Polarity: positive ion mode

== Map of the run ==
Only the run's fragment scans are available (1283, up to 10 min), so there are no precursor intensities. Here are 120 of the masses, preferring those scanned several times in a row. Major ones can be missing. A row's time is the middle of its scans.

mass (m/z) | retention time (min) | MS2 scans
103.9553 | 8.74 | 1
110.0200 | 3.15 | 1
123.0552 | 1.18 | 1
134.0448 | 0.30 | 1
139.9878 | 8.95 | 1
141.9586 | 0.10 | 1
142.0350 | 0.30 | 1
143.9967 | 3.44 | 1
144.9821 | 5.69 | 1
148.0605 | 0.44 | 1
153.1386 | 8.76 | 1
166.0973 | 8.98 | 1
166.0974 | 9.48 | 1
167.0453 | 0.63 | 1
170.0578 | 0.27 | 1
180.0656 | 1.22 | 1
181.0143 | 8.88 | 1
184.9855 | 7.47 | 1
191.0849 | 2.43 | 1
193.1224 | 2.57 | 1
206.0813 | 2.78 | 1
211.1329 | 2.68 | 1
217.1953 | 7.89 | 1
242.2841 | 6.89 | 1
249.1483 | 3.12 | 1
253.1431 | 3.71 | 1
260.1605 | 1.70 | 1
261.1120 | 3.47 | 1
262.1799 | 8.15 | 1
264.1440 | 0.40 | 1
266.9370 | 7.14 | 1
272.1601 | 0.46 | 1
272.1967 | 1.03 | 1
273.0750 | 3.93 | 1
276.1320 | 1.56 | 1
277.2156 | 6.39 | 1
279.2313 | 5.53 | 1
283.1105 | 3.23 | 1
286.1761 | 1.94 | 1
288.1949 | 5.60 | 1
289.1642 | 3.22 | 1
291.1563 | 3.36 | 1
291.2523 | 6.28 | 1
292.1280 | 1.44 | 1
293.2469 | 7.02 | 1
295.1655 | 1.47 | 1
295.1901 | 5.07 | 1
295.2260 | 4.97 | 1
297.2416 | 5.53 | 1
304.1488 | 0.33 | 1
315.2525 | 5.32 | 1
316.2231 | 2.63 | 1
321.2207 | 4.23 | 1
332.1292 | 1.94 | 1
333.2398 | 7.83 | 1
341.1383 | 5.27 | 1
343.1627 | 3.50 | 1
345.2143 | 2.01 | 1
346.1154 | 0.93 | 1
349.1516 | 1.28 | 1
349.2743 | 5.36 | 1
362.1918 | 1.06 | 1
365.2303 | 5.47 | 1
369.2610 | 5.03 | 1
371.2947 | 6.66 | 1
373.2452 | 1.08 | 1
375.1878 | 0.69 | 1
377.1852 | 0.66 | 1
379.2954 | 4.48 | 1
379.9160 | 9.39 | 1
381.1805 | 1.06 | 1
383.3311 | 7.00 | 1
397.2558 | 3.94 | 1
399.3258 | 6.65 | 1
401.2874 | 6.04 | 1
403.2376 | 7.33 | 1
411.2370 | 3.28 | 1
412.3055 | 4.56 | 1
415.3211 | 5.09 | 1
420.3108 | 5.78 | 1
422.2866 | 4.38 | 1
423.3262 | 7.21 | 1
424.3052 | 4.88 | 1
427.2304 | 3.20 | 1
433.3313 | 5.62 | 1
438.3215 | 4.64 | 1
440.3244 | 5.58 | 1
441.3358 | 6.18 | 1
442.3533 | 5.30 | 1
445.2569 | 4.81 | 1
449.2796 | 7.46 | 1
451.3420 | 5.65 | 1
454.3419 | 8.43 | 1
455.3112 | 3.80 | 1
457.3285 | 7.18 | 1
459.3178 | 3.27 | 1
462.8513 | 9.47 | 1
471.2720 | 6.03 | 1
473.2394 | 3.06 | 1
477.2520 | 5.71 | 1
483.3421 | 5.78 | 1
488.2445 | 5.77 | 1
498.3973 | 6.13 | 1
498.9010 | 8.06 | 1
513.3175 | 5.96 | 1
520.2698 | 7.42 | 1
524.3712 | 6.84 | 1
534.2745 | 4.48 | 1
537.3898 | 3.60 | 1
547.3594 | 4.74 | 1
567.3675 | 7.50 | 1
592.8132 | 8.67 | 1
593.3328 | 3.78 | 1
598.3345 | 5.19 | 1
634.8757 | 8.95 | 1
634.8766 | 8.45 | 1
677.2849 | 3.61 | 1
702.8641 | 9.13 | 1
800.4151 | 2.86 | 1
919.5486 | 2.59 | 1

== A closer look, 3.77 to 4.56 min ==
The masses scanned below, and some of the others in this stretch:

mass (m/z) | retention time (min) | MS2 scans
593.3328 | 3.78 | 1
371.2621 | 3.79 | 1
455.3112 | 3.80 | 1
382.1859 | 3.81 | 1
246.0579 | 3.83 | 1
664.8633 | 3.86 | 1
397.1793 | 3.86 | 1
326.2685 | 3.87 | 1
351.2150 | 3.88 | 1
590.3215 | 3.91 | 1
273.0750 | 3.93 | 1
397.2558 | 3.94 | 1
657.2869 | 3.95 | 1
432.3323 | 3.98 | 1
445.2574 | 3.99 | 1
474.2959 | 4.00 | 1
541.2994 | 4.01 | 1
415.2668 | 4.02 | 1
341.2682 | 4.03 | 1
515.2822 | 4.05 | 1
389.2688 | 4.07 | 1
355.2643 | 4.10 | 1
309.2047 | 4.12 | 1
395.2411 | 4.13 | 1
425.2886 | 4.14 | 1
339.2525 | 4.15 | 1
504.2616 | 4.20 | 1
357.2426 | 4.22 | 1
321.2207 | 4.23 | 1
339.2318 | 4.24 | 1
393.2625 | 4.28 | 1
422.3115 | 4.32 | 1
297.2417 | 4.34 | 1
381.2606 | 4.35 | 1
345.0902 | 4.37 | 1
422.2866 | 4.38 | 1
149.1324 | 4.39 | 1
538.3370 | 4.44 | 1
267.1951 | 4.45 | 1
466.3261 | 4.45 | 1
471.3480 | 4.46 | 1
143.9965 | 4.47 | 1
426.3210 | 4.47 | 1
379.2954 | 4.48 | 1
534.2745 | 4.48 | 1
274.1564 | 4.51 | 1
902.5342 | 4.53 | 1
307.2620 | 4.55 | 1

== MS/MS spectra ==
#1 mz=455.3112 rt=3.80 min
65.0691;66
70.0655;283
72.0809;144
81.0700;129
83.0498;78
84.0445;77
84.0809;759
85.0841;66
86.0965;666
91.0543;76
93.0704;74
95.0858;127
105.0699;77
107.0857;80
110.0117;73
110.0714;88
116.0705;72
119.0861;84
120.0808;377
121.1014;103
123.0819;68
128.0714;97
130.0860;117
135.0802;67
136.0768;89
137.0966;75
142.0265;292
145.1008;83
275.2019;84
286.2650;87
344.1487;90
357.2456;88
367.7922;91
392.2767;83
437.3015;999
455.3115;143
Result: Assigned ions: 437.3015 C24H41N2O5+, 120.0808 C8H10N+, 86.0965 C5H12N+, 84.0809 C5H10N+. Formula C24H42N2O6 ([M+H]+), rings plus double bonds: 5. No structure assigned.

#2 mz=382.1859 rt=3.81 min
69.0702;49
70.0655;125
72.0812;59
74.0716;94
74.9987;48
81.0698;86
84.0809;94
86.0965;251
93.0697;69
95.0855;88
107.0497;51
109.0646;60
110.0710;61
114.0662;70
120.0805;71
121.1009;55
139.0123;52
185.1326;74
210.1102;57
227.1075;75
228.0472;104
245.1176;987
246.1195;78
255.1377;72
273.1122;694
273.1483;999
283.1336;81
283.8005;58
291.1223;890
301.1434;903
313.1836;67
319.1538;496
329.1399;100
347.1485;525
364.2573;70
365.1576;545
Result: Fragments: 301.1434 C18H21O4+, 291.1223 C16H19O5+, 273.1483 C17H21O3+, 245.1176 C15H17O3+. Composition C19H28NO7+; not identified further.

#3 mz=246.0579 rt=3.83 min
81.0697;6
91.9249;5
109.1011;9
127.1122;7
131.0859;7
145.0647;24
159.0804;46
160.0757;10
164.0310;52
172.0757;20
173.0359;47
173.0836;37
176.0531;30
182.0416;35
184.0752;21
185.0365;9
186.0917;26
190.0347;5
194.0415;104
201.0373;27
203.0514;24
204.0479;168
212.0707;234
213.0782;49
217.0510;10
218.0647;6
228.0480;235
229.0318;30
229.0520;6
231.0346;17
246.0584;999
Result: Fragments: 229.0318 C13H9O2S+, 228.0480 C13H10NOS+, 212.0707 C13H10NO2+, 204.0479 C11H10NOS+, 176.0531 C10H10NS+, 159.0804 C11H11O+. Likely formula C13H11NO2S ([M+H]+, ion C13H12NO2S+).

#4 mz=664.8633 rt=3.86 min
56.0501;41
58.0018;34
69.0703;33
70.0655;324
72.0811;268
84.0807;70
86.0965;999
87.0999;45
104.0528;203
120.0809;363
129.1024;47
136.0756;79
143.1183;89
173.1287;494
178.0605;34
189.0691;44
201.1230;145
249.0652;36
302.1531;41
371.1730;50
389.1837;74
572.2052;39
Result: By mass alone: 173.1287 C8H17N2O2+, 120.0809 C8H10N+, 86.0965 C5H12N+, 72.0811 C4H10N+, 70.0655 C4H8N+. Formula: undetermined. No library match.

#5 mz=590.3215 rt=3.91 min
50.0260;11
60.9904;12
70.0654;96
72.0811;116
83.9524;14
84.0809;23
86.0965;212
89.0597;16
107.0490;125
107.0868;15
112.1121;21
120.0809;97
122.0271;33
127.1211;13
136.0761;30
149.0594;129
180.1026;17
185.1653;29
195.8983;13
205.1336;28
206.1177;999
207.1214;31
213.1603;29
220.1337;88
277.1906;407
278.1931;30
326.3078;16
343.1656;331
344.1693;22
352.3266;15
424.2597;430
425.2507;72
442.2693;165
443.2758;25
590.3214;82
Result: Tentatively the lipid LPC 22:6 (C30H50NO7P, [M+Na]+). The call may need more than this one scan.

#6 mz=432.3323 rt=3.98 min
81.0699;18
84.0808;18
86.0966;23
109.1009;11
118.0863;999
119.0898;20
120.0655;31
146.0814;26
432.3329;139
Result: Level 4: C23H46NO6+.

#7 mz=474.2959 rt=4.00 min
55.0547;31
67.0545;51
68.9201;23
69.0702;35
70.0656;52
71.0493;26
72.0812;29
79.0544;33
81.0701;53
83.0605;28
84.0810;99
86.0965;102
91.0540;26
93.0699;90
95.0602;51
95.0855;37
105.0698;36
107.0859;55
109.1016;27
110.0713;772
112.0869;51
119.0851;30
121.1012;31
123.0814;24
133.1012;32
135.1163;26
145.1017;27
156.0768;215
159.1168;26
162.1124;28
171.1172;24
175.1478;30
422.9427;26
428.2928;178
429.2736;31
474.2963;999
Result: Assigned product ions: 156.0768 C6H10N3O2+, 110.0713 C5H8N3+. Level 3: related to the [M+H]+ ion of a known compound, CC(CCC(=O)O)C1CCC2C3C(O)CC4CC(NC(Cc5cnc[nH]5)C(=O)O)CCC4(C)C3CCC12C, with -C4H8 (-56.0626 Da). Ion C26H40N3O5+, neutral C26H39N3O5. Treat the relationship as a lead only.

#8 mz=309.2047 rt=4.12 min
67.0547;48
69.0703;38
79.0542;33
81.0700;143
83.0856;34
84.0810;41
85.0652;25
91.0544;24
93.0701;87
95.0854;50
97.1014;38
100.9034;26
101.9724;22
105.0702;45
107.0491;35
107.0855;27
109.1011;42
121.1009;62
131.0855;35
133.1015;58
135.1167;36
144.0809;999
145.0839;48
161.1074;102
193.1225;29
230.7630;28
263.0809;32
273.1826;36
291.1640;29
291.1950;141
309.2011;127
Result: Neutral losses: H2O to 291.1950. Fragment formulas: 291.1950 C18H27O3+, 121.1009 C9H13+, 93.0701 C7H9+, 81.0700 C6H9+. Composition C18H29O4+; not identified further. Much of the strong signal is not assigned to this ion.

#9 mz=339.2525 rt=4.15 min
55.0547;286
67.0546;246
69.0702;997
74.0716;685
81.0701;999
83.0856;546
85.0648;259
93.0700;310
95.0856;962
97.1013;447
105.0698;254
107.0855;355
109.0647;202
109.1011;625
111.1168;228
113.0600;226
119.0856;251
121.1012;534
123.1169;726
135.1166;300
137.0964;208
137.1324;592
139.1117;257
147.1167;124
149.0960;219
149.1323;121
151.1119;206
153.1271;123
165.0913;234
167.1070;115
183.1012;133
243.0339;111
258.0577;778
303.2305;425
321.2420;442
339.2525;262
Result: Fragments: 95.0856 C7H11+, 81.0701 C6H9+, 69.0702 C5H9+. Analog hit: FA 18:1;O2 | [M+H-H2O]+ | delta +42.0106 | +C2H2O. That gives C20H35O4+. The formula is firmer than the structure.

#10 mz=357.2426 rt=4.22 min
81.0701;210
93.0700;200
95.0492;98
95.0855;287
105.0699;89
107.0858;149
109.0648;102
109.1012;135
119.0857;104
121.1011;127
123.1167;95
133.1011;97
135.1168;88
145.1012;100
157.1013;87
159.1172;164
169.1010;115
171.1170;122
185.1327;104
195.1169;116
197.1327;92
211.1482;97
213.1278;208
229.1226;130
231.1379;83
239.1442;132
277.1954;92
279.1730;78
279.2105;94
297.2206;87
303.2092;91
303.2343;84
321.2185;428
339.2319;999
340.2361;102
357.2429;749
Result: Fragment formulas: 339.2319 C23H31O2+, 95.0855 C7H11+. Composition C23H33O3+; not identified further. Class: Steroids and steroid derivatives.

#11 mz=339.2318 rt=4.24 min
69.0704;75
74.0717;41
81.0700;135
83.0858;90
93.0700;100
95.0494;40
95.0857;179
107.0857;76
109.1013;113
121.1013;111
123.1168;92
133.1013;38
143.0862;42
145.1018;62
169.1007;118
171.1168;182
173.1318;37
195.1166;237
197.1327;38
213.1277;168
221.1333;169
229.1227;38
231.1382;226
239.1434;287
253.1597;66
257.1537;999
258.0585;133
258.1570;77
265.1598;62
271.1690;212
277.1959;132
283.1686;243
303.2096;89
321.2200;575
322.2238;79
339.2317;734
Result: Fragment formulas: 321.2200 C23H29O+, 283.1686 C19H23O2+, 257.1537 C17H21O2+, 239.1434 C17H19O+. Composition C23H31O2+; not identified further.

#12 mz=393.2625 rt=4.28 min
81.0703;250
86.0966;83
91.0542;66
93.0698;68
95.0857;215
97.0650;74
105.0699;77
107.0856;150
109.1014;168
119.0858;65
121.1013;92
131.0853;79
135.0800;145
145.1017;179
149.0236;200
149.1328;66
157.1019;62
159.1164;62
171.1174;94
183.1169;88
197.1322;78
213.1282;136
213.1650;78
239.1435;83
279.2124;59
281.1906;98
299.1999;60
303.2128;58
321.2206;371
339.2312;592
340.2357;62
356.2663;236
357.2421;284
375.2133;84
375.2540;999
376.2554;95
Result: Assigned product ions: 375.2540 C23H35O4+, 357.2421 C23H33O3+, 339.2312 C23H31O2+, 321.2206 C23H29O+. Composition C23H37O5+; not identified further.

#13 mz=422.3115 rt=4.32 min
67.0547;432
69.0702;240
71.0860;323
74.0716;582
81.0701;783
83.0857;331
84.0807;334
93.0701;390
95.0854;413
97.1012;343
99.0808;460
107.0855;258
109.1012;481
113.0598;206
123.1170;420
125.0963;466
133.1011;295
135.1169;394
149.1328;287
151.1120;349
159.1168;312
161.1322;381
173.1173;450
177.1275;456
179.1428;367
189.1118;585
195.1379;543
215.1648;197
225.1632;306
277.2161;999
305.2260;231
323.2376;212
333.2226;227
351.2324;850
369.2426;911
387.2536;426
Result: Assigned ions: 277.2161 C18H29O2+, 81.0701 C6H9+. Composition C21H44NO7+; not identified further.

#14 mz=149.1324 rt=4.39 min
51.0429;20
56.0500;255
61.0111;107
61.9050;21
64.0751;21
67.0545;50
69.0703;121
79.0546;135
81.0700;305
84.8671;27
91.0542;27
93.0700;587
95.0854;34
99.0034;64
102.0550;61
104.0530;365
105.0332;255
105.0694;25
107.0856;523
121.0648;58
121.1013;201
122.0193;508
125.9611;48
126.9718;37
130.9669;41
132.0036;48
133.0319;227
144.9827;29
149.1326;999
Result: Assigned product ions: 121.1013 C9H13+, 107.0856 C8H11+, 93.0700 C7H9+, 81.0700 C6H9+, 79.0546 C6H7+, 69.0703 C5H9+. Composition C11H17+; not identified further.

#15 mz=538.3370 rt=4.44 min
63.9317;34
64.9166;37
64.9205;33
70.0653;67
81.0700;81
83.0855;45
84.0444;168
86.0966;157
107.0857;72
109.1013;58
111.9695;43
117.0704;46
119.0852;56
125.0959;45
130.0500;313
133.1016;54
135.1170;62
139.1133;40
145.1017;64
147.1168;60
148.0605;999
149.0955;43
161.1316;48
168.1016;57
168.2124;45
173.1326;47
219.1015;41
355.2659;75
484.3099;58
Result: [M+H]+ of C29H47NO8; probably Glu-CA, CC(CCC(=O)NC(CCC(=O)O)C(=O)O)C1CCC2C3C(O)CC4CC(O)CCC4(C)C3CC(O)C12C or a near isomer. This scan alone may not settle the call.
Chance of each structure for C29H47NO8 [M+H]+: Glu-CA, CC(CCC(=O)NC(CCC(=O)O)C(=O)O)C1CCC2C3C(O)CC4CC(O)CCC4(C)C3CC(O)C12C, p=27%; not listed, p=73%

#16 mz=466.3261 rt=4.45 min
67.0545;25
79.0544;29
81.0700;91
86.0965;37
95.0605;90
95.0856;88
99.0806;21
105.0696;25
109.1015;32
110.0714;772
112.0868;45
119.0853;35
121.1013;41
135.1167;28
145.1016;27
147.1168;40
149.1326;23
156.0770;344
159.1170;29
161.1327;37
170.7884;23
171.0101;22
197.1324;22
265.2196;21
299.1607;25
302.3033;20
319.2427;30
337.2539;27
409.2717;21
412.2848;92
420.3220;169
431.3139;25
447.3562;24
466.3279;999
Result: Fragments: 420.3220 C24H42N3O3+, 156.0770 C6H10N3O2+, 110.0714 C5H8N3+, 95.0856 C7H11+, 95.0605 C5H7N2+, 81.0700 C6H9+. Composition C25H44N3O5+; not identified further.

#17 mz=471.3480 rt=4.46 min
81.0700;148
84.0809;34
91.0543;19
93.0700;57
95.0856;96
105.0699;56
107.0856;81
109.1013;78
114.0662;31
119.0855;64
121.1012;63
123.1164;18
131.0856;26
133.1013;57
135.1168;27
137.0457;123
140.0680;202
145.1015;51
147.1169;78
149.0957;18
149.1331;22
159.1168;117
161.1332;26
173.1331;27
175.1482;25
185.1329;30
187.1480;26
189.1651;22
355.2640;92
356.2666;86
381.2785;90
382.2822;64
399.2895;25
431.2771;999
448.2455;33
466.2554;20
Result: Assigned product ions: 381.2785 C26H37O2+, 355.2640 C24H35O2+, 159.1168 C12H15+, 107.0856 C8H11+, 95.0856 C7H11+, 81.0700 C6H9+. Composition C30H47O4+; not identified further. Much of the strong signal is not assigned to this ion.

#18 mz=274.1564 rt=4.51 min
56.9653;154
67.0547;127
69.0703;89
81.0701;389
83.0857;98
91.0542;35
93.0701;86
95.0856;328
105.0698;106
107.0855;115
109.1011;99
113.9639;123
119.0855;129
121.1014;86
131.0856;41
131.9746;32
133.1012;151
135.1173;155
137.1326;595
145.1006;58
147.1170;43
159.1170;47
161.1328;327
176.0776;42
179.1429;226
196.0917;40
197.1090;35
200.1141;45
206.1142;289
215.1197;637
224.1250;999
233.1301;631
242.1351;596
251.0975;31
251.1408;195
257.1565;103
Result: By mass alone: 161.1328 C12H17+, 137.1326 C10H17+, 135.1173 C10H15+, 95.0856 C7H11+, 81.0701 C6H9+. Formula: undetermined. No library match.

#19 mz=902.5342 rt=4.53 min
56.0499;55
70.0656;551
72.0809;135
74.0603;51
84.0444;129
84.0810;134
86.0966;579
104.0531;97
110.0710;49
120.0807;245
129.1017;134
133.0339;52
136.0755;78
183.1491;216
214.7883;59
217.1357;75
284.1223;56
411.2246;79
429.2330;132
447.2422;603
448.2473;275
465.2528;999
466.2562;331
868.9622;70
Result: By mass alone: 120.0807 C8H10N+, 86.0966 C5H12N+, 84.0810 C5H10N+, 72.0809 C4H10N+, 70.0656 C4H8N+. Formula: undetermined. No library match.

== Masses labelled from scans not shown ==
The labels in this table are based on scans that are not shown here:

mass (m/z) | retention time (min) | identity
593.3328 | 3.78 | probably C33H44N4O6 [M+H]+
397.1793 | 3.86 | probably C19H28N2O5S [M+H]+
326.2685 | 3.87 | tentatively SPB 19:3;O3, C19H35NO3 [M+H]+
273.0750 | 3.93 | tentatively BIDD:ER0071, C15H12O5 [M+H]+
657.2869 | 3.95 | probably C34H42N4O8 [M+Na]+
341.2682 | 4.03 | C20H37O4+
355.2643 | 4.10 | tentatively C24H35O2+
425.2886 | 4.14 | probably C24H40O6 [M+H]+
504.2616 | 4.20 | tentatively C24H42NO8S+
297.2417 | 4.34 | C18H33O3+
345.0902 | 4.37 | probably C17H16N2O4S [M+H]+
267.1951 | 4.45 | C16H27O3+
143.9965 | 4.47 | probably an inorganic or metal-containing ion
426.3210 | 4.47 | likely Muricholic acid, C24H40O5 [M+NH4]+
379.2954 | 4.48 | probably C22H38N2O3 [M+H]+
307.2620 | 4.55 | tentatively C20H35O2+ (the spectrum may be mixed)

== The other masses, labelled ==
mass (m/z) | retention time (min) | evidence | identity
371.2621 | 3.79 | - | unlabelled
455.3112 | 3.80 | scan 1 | probably C24H42N2O6 [M+H]+
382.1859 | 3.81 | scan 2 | C19H28NO7+
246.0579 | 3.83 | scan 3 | probably C13H11NO2S [M+H]+
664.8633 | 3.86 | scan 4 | unlabelled
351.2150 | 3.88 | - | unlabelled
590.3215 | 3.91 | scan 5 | tentatively LPC 22:6, C30H50NO7P [M+Na]+
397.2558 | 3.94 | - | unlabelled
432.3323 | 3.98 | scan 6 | C23H46NO6+
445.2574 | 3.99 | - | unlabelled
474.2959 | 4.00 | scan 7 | probably C26H39N3O5 [M+H]+
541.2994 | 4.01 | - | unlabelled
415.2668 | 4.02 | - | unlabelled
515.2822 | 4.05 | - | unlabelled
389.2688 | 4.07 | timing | probably [M+H-2H2O]+ of the molecule that gives 425.2886 (C24H40O6)
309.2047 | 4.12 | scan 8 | probably C18H29O4+ (the spectrum may be mixed)
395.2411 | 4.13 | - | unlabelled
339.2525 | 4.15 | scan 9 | C20H35O4+
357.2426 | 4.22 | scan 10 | C23H33O3+
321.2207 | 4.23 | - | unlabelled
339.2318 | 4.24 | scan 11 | C23H31O2+
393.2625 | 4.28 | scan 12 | C23H37O5+
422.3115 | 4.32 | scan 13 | C21H44NO7+
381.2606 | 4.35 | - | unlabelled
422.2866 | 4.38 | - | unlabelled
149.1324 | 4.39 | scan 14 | C11H17+
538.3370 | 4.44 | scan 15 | likely Glu-CA or an isomer, C29H47NO8 [M+H]+
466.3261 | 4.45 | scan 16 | C25H44N3O5+
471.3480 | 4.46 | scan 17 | probably C30H47O4+ (the spectrum may be mixed)
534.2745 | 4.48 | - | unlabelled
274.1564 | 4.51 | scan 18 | unlabelled
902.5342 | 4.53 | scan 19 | unlabelled

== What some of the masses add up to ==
- At 4.14 min, 2 masses probably come from one molecule, C24H40O6: 425.2886 [M+H]+ and 389.2688 [M+H-2H2O]+.